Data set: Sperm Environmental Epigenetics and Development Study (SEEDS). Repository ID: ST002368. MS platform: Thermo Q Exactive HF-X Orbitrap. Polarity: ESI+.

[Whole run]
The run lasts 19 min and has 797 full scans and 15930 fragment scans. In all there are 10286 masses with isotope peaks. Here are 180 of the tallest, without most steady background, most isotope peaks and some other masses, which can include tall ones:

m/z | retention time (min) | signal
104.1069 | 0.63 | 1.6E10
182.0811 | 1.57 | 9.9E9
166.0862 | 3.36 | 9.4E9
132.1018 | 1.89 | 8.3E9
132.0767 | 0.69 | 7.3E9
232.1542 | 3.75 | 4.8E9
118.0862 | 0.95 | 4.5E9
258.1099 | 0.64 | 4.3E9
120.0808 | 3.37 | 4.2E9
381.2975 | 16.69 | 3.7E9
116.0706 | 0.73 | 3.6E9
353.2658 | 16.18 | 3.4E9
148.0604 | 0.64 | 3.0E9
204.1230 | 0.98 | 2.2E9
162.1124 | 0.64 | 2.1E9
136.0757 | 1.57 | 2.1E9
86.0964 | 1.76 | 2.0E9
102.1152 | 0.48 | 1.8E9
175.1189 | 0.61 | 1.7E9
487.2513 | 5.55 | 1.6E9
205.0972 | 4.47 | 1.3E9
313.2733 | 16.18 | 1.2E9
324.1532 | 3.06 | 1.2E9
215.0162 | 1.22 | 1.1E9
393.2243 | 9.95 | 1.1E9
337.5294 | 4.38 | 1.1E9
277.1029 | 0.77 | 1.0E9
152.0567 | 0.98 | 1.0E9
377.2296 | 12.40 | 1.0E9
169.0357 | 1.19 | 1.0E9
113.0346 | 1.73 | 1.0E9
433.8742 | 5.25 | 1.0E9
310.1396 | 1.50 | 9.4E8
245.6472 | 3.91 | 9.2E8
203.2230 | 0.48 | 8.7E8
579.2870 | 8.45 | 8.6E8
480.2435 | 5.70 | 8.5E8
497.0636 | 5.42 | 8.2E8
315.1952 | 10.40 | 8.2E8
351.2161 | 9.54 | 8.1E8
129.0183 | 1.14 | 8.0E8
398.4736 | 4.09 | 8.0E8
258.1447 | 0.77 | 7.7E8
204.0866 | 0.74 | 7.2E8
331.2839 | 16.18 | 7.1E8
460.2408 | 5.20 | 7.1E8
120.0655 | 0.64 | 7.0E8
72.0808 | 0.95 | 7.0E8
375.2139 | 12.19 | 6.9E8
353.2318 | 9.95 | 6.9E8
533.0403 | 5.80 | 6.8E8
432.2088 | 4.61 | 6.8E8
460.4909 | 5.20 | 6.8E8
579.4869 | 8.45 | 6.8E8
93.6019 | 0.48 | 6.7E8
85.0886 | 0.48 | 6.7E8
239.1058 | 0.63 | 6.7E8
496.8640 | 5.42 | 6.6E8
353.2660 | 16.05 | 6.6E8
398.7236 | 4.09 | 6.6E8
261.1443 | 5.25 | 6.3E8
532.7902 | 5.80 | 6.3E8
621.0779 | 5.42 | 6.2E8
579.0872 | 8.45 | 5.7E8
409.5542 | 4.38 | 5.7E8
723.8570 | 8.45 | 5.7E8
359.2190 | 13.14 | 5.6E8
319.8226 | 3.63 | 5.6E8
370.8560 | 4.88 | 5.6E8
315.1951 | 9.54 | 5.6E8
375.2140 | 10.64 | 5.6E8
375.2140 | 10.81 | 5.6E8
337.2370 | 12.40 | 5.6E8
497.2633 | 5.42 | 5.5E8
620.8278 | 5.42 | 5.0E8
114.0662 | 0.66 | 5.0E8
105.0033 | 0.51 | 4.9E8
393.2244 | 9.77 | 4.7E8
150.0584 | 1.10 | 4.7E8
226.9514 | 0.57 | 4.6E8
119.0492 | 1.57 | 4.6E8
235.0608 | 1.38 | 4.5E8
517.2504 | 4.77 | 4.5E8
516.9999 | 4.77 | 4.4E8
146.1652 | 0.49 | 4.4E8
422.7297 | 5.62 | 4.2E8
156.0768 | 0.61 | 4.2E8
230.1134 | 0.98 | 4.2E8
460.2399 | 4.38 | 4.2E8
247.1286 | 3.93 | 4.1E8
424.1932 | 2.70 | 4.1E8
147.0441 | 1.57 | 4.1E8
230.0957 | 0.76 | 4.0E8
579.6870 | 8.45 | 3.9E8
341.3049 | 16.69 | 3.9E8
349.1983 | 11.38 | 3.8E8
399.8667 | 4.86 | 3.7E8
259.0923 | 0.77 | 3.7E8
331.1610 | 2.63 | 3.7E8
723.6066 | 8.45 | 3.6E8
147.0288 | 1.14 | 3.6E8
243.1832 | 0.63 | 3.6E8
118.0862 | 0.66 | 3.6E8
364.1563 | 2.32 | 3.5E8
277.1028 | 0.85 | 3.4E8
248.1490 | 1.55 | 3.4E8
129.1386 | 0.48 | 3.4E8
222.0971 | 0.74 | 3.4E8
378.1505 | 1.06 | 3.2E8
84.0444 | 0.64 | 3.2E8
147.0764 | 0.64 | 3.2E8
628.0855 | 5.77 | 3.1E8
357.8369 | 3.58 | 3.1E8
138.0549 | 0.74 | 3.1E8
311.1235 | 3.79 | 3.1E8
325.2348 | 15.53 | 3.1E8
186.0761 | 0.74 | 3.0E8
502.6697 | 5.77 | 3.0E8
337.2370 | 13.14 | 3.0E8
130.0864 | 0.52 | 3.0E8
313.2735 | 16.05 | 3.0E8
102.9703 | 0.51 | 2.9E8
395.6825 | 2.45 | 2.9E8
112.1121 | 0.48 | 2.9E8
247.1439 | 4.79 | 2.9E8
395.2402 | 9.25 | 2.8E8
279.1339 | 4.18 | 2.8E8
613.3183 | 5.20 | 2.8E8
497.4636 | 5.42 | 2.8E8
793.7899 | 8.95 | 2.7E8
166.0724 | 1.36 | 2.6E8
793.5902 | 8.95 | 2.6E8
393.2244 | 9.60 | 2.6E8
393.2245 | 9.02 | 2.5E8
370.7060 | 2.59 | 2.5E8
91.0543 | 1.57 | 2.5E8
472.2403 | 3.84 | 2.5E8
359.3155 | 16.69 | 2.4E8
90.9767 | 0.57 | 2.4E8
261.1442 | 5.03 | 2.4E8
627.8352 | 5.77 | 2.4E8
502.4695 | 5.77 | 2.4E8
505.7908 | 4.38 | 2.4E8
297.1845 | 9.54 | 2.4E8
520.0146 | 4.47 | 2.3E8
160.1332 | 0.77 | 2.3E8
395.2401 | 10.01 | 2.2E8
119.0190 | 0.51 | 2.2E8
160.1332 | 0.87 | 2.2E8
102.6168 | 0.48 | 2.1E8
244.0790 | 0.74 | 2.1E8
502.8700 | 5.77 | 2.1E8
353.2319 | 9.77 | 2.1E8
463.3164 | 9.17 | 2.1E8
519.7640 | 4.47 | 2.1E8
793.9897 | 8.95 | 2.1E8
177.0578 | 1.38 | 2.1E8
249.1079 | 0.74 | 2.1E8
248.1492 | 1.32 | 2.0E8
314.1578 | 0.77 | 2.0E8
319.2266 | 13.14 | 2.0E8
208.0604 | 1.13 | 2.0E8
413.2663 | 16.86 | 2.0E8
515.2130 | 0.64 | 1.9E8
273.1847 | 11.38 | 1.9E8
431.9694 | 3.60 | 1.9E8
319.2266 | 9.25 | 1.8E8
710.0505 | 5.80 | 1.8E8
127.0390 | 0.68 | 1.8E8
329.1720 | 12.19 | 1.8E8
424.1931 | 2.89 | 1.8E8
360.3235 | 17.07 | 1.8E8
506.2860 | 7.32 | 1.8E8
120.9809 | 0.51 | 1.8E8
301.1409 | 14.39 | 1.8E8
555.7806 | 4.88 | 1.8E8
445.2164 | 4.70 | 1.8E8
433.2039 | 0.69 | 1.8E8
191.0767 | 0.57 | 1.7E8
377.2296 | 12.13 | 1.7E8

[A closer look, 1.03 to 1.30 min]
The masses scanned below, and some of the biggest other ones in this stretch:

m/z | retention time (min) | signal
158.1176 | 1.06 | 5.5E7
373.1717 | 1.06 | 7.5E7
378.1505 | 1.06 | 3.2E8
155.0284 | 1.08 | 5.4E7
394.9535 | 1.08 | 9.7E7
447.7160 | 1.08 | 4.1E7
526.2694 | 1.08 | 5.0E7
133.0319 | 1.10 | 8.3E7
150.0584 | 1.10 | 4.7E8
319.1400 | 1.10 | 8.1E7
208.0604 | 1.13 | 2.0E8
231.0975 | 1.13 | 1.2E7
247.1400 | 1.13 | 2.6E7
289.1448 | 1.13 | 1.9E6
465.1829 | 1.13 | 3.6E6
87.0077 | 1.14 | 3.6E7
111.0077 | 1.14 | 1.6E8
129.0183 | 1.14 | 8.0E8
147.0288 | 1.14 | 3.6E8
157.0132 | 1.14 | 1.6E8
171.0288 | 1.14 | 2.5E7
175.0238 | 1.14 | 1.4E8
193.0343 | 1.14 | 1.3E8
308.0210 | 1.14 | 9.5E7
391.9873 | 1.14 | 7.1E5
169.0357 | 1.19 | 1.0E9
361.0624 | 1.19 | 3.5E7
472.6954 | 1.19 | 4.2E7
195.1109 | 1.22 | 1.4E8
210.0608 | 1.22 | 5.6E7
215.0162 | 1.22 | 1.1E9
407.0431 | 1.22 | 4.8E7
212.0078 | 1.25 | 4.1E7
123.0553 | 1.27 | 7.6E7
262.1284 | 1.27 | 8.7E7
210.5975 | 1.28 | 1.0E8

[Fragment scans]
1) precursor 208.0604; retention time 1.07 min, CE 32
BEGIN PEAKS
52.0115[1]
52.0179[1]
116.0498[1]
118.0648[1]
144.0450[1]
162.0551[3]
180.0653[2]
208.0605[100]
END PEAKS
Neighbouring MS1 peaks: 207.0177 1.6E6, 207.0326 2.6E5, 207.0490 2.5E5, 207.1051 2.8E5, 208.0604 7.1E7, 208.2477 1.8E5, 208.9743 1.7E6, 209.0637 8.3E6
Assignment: Ion C10H10NO4+, likely [M+H]+ of C10H9NO4; structure open. Confidence 0.75.
Ranked candidates for C10H9NO4 [M+H]+: 34% 5-(3-carboxyprop-1-enyl)pyridine-2-carboxylic acid, O=C(O)CC=Cc1ccc(C(=O)O)nc1; 66% none of these
Peak formulas, by exact mass: m/z 208.0605 precursor; m/z 180.0653 C9H10NO3+ (loss of CO); m/z 162.0551 C9H8NO2+ (loss of CH2O2); m/z 144.0450 C9H6NO+ (loss of CH2O2 + H2O); m/z 118.0648 C8H8N+ (loss of C2H2O4); m/z 116.0498 C8H6N+ (loss of C2H4O4); m/z 52.0179 C3H2N+

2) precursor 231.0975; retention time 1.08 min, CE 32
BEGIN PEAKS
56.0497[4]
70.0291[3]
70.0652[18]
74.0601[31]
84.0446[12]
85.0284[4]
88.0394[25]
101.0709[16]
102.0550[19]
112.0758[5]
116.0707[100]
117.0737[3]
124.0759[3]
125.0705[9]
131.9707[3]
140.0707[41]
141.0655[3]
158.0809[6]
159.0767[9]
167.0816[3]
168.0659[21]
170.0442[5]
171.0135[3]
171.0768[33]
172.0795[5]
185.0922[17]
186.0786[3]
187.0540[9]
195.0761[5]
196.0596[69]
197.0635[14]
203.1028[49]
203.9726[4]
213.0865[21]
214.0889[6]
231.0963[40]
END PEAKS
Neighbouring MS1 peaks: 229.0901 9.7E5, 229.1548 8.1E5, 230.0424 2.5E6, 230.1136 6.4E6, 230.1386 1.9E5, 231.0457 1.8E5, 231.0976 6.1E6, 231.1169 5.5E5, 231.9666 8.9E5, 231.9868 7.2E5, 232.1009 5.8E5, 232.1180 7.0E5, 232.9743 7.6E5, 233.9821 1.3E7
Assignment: Ion formula C9H15N2O5+; adduct and structure open. Confidence 1.00. Likely class: Carboxylic acids and derivatives.
Peak formulas, by exact mass: m/z 231.0963 precursor; m/z 213.0865 C9H13N2O4+ (loss of H2O); m/z 203.1028 C8H15N2O4+ (loss of CO); m/z 196.0596 C9H10NO4+ (loss of H2O + NH3); m/z 195.0761 C9H11N2O3+ (loss of 2 H2O); m/z 185.0922 C8H13N2O3+ (loss of CH2O2); m/z 171.0768 C7H11N2O3+ (loss of C2H4O2); m/z 170.0442 C7H8NO4+ (loss of C2H7NO); m/z 168.0659 C8H10NO3+ (loss of CH5NO2); m/z 159.0767 C6H11N2O3+ (loss of C3H4O2); m/z 158.0809 C7H12NO3+ (loss of C2H3NO2); m/z 140.0707 C7H10NO2+ (loss of C2H5NO3); m/z 125.0705 C6H9N2O+; m/z 116.0707 C5H10NO2+; m/z 112.0758 C6H10NO+; m/z 102.0550 C4H8NO2+; m/z 101.0709 C4H9N2O+; m/z 88.0394 C3H6NO2+; m/z 84.0446 C4H6NO+; m/z 74.0601 C3H8NO+; m/z 70.0652 C4H8N+; m/z 56.0497 C3H6N+

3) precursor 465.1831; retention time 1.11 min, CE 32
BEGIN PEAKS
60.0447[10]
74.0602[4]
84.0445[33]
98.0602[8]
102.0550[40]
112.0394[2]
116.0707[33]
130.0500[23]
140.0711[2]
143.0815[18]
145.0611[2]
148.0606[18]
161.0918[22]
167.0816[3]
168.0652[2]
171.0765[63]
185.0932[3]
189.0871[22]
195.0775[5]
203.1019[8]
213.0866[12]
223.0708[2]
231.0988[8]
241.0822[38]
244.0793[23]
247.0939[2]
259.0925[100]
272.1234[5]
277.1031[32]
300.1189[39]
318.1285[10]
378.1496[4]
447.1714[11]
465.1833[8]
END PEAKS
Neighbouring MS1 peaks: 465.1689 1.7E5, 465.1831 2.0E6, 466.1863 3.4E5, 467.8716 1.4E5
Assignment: Ion C17H29N4O11+, likely [M+H]+ of C17H28N4O11; structure open. Confidence 1.00. Likely class: Polypeptides.
Ranked candidates for C17H28N4O11 [M+H]+: 18% CC(O)C(NC(=O)C(N)CO)C(=O)NC(CCC(=O)O)C(=O)NC(CCC(=O)O)C(=O)O (in silico); 82% none of these
Peak formulas, by exact mass: m/z 465.1833 precursor; m/z 447.1714 C17H27N4O10+ (loss of H2O); m/z 300.1189 C12H18N3O6+; m/z 277.1031 C10H17N2O7+; m/z 272.1234 C11H18N3O5+; m/z 259.0925 C10H15N2O6+; m/z 241.0822 C10H13N2O5+; m/z 213.0866 C9H13N2O4+; m/z 203.1019 C8H15N2O4+; m/z 195.0775 C9H11N2O3+; m/z 189.0871 C7H13N2O4+; m/z 171.0765 C7H11N2O3+; m/z 161.0918 C6H13N2O3+; m/z 148.0606 C5H10NO4+; m/z 143.0815 C6H11N2O2+; m/z 130.0500 C5H8NO3+; m/z 116.0707 C5H10NO2+; m/z 102.0550 C4H8NO2+; m/z 98.0602 C5H8NO+; m/z 84.0445 C4H6NO+; m/z 60.0447 C2H6NO+

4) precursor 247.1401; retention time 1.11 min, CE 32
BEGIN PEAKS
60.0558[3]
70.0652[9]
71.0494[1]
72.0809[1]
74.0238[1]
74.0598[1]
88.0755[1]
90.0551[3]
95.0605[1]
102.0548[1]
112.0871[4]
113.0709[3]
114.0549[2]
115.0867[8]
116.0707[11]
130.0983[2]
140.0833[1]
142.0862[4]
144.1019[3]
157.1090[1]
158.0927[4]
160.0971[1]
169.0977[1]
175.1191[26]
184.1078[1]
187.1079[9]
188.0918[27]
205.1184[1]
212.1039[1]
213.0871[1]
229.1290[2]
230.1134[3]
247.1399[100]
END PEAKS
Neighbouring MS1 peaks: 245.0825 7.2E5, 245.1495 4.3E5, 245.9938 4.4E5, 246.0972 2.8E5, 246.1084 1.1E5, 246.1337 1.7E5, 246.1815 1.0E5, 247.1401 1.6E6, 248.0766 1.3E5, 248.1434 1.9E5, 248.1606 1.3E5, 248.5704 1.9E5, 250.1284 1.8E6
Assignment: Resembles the [M+H]+ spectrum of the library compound (CCC(=O)NC(CCCN=C(N)N)C(=O)O, m/z 231.1452); the precursor differs by +O. 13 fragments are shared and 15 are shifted. Ion C9H19N4O4+, neutral C9H18N4O4. Likely change: an extra oxygen (hydroxylated or oxidized form).
Peak formulas, by exact mass: m/z 247.1399 precursor; m/z 230.1134 C9H16N3O4+ (loss of NH3); m/z 229.1290 C9H17N4O3+ (loss of H2O); m/z 212.1039 C9H14N3O3+ (loss of H2O + NH3); m/z 205.1184 C8H17N2O4+ (loss of CH2N2); m/z 188.0918 C8H14NO4+ (loss of CH5N3); m/z 187.1079 C8H15N2O3+ (loss of CH4N2O); m/z 184.1078 C8H14N3O2+ (loss of CH5NO2); m/z 175.1191 C6H15N4O2+ (loss of C3H4O2); m/z 169.0977 C8H13N2O2+ (loss of CH6N2O2); m/z 158.0927 C6H12N3O2+ (loss of C3H7NO2); m/z 157.1090 C6H13N4O+ (loss of C3H6O3); m/z 144.1019 C7H14NO2+; m/z 142.0862 C7H12NO2+; m/z 130.0983 C5H12N3O+; m/z 116.0707 C5H10NO2+; m/z 115.0867 C5H11N2O+; m/z 113.0709 C5H9N2O+; m/z 112.0871 C5H10N3+; m/z 102.0548 C4H8NO2+; m/z 95.0605 C5H7N2+; m/z 90.0551 C3H8NO2+; m/z 88.0755 C4H10NO+; m/z 74.0598 C3H8NO+; m/z 74.0238 C2H4NO2+; m/z 72.0809 C4H10N+; m/z 71.0494 C4H7O+; m/z 70.0652 C4H8N+

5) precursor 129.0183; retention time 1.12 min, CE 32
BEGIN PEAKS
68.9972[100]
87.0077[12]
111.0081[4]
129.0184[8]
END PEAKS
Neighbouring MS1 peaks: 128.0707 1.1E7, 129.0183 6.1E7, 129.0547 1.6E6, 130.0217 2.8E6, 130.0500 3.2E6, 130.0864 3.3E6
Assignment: Ion formula C5H5O4+; adduct and structure open. Possibly formed in the source. Confidence 0.99.
Peak formulas, by exact mass: m/z 129.0184 precursor; m/z 87.0077 C3H3O3+ (loss of C2H2O); m/z 68.9972 C3HO2+ (loss of C2H4O2)

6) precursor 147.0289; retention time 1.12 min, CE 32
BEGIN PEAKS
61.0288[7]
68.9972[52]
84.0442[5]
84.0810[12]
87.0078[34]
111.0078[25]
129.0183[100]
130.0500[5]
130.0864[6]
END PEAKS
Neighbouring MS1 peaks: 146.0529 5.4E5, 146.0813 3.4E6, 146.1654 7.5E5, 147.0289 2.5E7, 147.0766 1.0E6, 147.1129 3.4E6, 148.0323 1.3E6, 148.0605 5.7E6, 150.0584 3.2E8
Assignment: Formula only (level 4): ion C5H7O5+; adduct uncertain.
Peak formulas, by exact mass: m/z 129.0183 C5H5O4+ (loss of H2O); m/z 111.0078 C5H3O3+ (loss of 2 H2O); m/z 87.0078 C3H3O3+ (loss of C2H4O2); m/z 68.9972 C3HO2+ (loss of C2H6O3); m/z 61.0288 C2H5O2+ (loss of C3H2O3)

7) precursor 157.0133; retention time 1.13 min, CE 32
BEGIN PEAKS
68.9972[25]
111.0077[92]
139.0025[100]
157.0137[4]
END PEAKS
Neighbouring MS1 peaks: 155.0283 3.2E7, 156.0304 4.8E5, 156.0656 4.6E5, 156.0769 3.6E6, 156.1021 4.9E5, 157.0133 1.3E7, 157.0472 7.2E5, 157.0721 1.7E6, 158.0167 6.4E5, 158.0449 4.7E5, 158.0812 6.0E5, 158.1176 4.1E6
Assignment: Ion formula C6H5O5+; adduct and structure open. Possibly formed in the source. Confidence 1.00.
Peak formulas, by exact mass: m/z 157.0137 precursor; m/z 111.0077 C5H3O3+ (loss of CH2O2); m/z 68.9972 C3HO2+ (loss of C3H4O3)

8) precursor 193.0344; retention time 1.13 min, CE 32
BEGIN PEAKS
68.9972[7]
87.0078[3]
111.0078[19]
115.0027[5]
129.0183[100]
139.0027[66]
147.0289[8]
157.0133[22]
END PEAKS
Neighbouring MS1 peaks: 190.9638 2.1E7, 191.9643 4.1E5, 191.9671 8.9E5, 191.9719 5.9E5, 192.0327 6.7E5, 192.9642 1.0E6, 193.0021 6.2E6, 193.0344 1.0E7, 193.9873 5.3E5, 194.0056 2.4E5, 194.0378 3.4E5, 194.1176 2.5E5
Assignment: Citric acid, C6H8O7, [M+H]+, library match (level 2). SMILES O=C(O)CC(O)(CC(=O)O)C(=O)O. Belongs to Organic acids and derivatives / Carboxylic acids and derivatives.
Peak formulas, by exact mass: m/z 157.0133 C6H5O5+ (loss of 2 H2O); m/z 147.0289 C5H7O5+ (loss of CH2O2); m/z 129.0183 C5H5O4+ (loss of CH2O2 + H2O); m/z 115.0027 C4H3O4+ (loss of C2H6O3); m/z 111.0078 C5H3O3+; m/z 87.0078 C3H3O3+; m/z 68.9972 C3HO2+

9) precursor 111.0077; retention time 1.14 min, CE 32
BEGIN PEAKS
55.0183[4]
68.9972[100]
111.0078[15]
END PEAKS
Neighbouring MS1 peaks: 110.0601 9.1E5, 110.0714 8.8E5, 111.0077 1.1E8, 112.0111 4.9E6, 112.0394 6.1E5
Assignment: Comes out with scan 6, and together they fit one molecule, C5H6O5, as [M+H]+ there and [M+H-2H2O]+ here. That would make the ion C5H3O3+.
Peak formulas, by exact mass: m/z 111.0078 precursor; m/z 68.9972 C3HO2+ (loss of C2H2O); m/z 55.0183 C3H3O+ (loss of C2O2)

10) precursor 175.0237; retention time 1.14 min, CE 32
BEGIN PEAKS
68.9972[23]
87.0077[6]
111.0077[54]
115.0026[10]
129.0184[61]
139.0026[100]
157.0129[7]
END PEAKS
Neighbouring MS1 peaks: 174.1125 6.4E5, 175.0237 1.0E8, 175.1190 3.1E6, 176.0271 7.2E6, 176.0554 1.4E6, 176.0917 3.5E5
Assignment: Comes out with scan 8, and together they fit one molecule, C6H8O7, as [M+H]+ there and [M+H-H2O]+ here. The ion is then C6H7O6+.
Peak formulas, by exact mass: m/z 157.0129 C6H5O5+ (loss of H2O); m/z 129.0184 C5H5O4+ (loss of CH2O2); m/z 115.0026 C4H3O4+ (loss of C2H4O2); m/z 111.0077 C5H3O3+ (loss of CH2O2 + H2O); m/z 87.0077 C3H3O3+ (loss of C3H4O3); m/z 68.9972 C3HO2+

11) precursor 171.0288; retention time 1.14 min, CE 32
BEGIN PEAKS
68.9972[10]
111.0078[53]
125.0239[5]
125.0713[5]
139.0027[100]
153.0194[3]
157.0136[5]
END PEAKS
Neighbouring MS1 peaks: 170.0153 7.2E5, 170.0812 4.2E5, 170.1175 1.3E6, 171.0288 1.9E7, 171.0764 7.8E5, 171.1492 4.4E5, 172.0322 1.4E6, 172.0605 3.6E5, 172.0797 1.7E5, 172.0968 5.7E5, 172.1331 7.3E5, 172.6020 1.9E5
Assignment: Ion formula C7H7O5+; adduct and structure open. Confidence 1.00.
Peak formulas, by exact mass: m/z 157.0136 C6H5O5+ (loss of CH2); m/z 125.0239 C6H5O3+ (loss of CH2O2); m/z 111.0078 C5H3O3+ (loss of C2H4O2); m/z 68.9972 C3HO2+

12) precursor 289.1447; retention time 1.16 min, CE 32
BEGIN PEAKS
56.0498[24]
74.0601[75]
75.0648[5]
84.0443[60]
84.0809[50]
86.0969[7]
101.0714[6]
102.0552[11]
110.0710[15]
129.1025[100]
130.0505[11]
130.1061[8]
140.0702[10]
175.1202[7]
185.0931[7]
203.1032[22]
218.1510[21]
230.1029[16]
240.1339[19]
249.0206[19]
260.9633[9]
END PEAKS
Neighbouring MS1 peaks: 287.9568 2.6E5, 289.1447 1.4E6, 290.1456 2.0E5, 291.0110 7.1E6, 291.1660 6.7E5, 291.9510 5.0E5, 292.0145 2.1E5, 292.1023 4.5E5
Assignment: Low-mass fragments fit 129.1025 C6H13N2O+, 110.0710 C5H8N3+, 102.0552 C4H8NO2+, 101.0714 C4H9N2O+, 86.0969 C5H12N+, 84.0809 C5H10N+, 84.0443 C4H6NO+, 74.0601 C3H8NO+, 56.0498 C3H6N+. Commonly read as 110.0710 (histidine immonium), 84.0809 (lysine or pipecolate immonium), 84.0443 (glutamate or glutamine fragment), though other structures fit. Formula: undetermined. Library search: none.

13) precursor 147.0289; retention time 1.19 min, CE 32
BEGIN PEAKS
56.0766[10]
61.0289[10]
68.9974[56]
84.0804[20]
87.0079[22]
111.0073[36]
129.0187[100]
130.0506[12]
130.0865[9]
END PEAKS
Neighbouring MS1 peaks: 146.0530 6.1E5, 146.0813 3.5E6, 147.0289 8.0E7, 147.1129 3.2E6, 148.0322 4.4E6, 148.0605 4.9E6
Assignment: Precursor ion composition C5H7O5+; no structure assigned.
Peak formulas, by exact mass: m/z 129.0187 C5H5O4+ (loss of H2O); m/z 111.0073 C5H3O3+ (loss of 2 H2O); m/z 87.0079 C3H3O3+ (loss of C2H4O2); m/z 68.9974 C3HO2+ (loss of C2H6O3); m/z 61.0289 C2H5O2+ (loss of C3H2O3)

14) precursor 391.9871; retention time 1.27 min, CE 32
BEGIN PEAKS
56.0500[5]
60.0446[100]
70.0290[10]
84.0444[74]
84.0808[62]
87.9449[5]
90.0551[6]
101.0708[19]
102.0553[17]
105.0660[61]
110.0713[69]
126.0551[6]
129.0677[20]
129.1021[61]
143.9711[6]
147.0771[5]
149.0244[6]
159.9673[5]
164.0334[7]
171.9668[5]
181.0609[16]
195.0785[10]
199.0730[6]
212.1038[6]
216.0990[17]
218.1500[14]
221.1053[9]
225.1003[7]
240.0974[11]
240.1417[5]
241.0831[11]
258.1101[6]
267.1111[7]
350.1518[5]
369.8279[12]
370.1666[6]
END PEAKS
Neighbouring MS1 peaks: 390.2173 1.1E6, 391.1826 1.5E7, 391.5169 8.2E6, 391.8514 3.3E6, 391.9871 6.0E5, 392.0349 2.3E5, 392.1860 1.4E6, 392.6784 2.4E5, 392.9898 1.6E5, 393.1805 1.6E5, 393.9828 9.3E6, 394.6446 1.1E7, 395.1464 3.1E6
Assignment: Low-mass fragments fit 129.1021 C6H13N2O+, 126.0551 C6H8NO2+, 110.0713 C5H8N3+, 105.0660 C3H9N2O2+, 102.0553 C4H8NO2+, 101.0708 C4H9N2O+, 90.0551 C3H8NO2+, 84.0808 C5H10N+, 84.0444 C4H6NO+, 70.0290 C3H4NO+, 60.0446 C2H6NO+, 56.0500 C3H6N+. Commonly read as 110.0713 (histidine immonium), 84.0808 (lysine or pipecolate immonium), 84.0444 (glutamate or glutamine fragment), though other structures fit. Formula: undetermined. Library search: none. The spectrum may be mixed.

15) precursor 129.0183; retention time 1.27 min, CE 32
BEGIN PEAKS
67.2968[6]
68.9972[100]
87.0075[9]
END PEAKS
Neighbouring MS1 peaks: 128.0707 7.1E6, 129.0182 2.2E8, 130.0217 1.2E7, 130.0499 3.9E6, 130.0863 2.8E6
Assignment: Comes out with scan 6, and together they fit one molecule, C5H6O5, as [M+H]+ there and [M+H-H2O]+ here. The ion is then C5H5O4+.
Ranked candidates for C5H4O4 [M+H]+: 12% 4,5-dihydroxypyran-2-one, O=c1cc(O)c(O)co1; 4% 2-methylidene-1,3-dioxane-4,6-dione, C=C1OC(=O)CC(=O)O1; 4% O=C1C=C(O)OC(=O)C1 (in silico); 3% 1,4-dioxepine-5,7-dione, O=C1CC(=O)OC=CO1; 77% none of these
Peak formulas, by exact mass: m/z 87.0075 C3H3O3+ (loss of C2H2O); m/z 68.9972 C3HO2+ (loss of C2H4O2)

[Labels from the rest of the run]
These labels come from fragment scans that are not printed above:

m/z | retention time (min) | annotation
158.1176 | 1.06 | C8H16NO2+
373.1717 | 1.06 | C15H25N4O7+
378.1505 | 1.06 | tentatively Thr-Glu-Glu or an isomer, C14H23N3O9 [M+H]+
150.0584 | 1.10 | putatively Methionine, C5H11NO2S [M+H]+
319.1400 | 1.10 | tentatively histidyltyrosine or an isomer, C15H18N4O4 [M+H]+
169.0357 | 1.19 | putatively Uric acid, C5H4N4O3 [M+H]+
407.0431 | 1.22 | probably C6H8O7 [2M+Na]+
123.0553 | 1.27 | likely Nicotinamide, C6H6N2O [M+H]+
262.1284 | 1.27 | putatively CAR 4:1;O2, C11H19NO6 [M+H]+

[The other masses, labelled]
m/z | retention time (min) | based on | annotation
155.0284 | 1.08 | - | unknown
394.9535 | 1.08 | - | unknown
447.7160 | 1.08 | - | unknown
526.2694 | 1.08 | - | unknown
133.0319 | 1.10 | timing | probably [M+H-NH3]+ of the molecule that gives 150.0584 (putatively Methionine)
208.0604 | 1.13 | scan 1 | probably C10H9NO4 [M+H]+
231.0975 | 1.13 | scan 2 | C9H15N2O5+
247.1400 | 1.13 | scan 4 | probably C9H18N4O4 [M+H]+
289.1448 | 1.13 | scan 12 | unknown
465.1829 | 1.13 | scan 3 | probably C17H28N4O11 [M+H]+
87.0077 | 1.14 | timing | probably an in-source fragment of the molecule that gives 147.0288 (C5H6O5)
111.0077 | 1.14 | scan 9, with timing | probably [M+H-2H2O]+ of the molecule that gives 147.0288 (C5H6O5)
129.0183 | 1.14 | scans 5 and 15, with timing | probably [M+H-H2O]+ of the molecule that gives 147.0288 (C5H6O5)
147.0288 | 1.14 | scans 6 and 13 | C5H7O5+, which with 129.0183, 111.0077 and 87.0077 fits [M+H]+ of C5H6O5
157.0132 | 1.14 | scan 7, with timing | probably [M+H-2H2O]+ of the molecule that gives 193.0343 (putatively Citric acid)
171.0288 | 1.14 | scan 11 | C7H7O5+
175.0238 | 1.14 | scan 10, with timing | probably [M+H-H2O]+ of the molecule that gives 193.0343 (putatively Citric acid)
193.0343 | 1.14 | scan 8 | putatively Citric acid, C6H8O7 [M+H]+
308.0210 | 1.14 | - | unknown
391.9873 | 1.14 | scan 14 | unknown
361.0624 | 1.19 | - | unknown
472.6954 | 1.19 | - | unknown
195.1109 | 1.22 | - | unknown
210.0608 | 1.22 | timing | probably [M+NH4]+ of the molecule that gives 407.0431 (C6H8O7)
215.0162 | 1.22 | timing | probably [M+Na]+ of the molecule that gives 407.0431 (C6H8O7)
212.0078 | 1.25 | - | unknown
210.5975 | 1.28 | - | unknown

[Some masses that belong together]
- At 1.10 min, 2 masses probably come from one molecule, putatively Methionine (C5H11NO2S): 150.0584 [M+H]+ and 133.0319 [M+H-NH3]+.
- At 1.14 min, 3 masses probably come from one molecule, putatively Citric acid (C6H8O7): 193.0343 [M+H]+, 175.0238 [M+H-H2O]+ and 157.0132 [M+H-2H2O]+.
- At 1.14 min, 4 masses probably come from one molecule, C5H6O5: 147.0288 [M+H]+, 129.0183 [M+H-H2O]+, 111.0077 [M+H-2H2O]+ and 87.0077 fragment.
- At 1.22 min, 3 masses probably come from one molecule, C6H8O7: 407.0431 [2M+Na]+, 215.0162 [M+Na]+ and 210.0608 [M+NH4]+.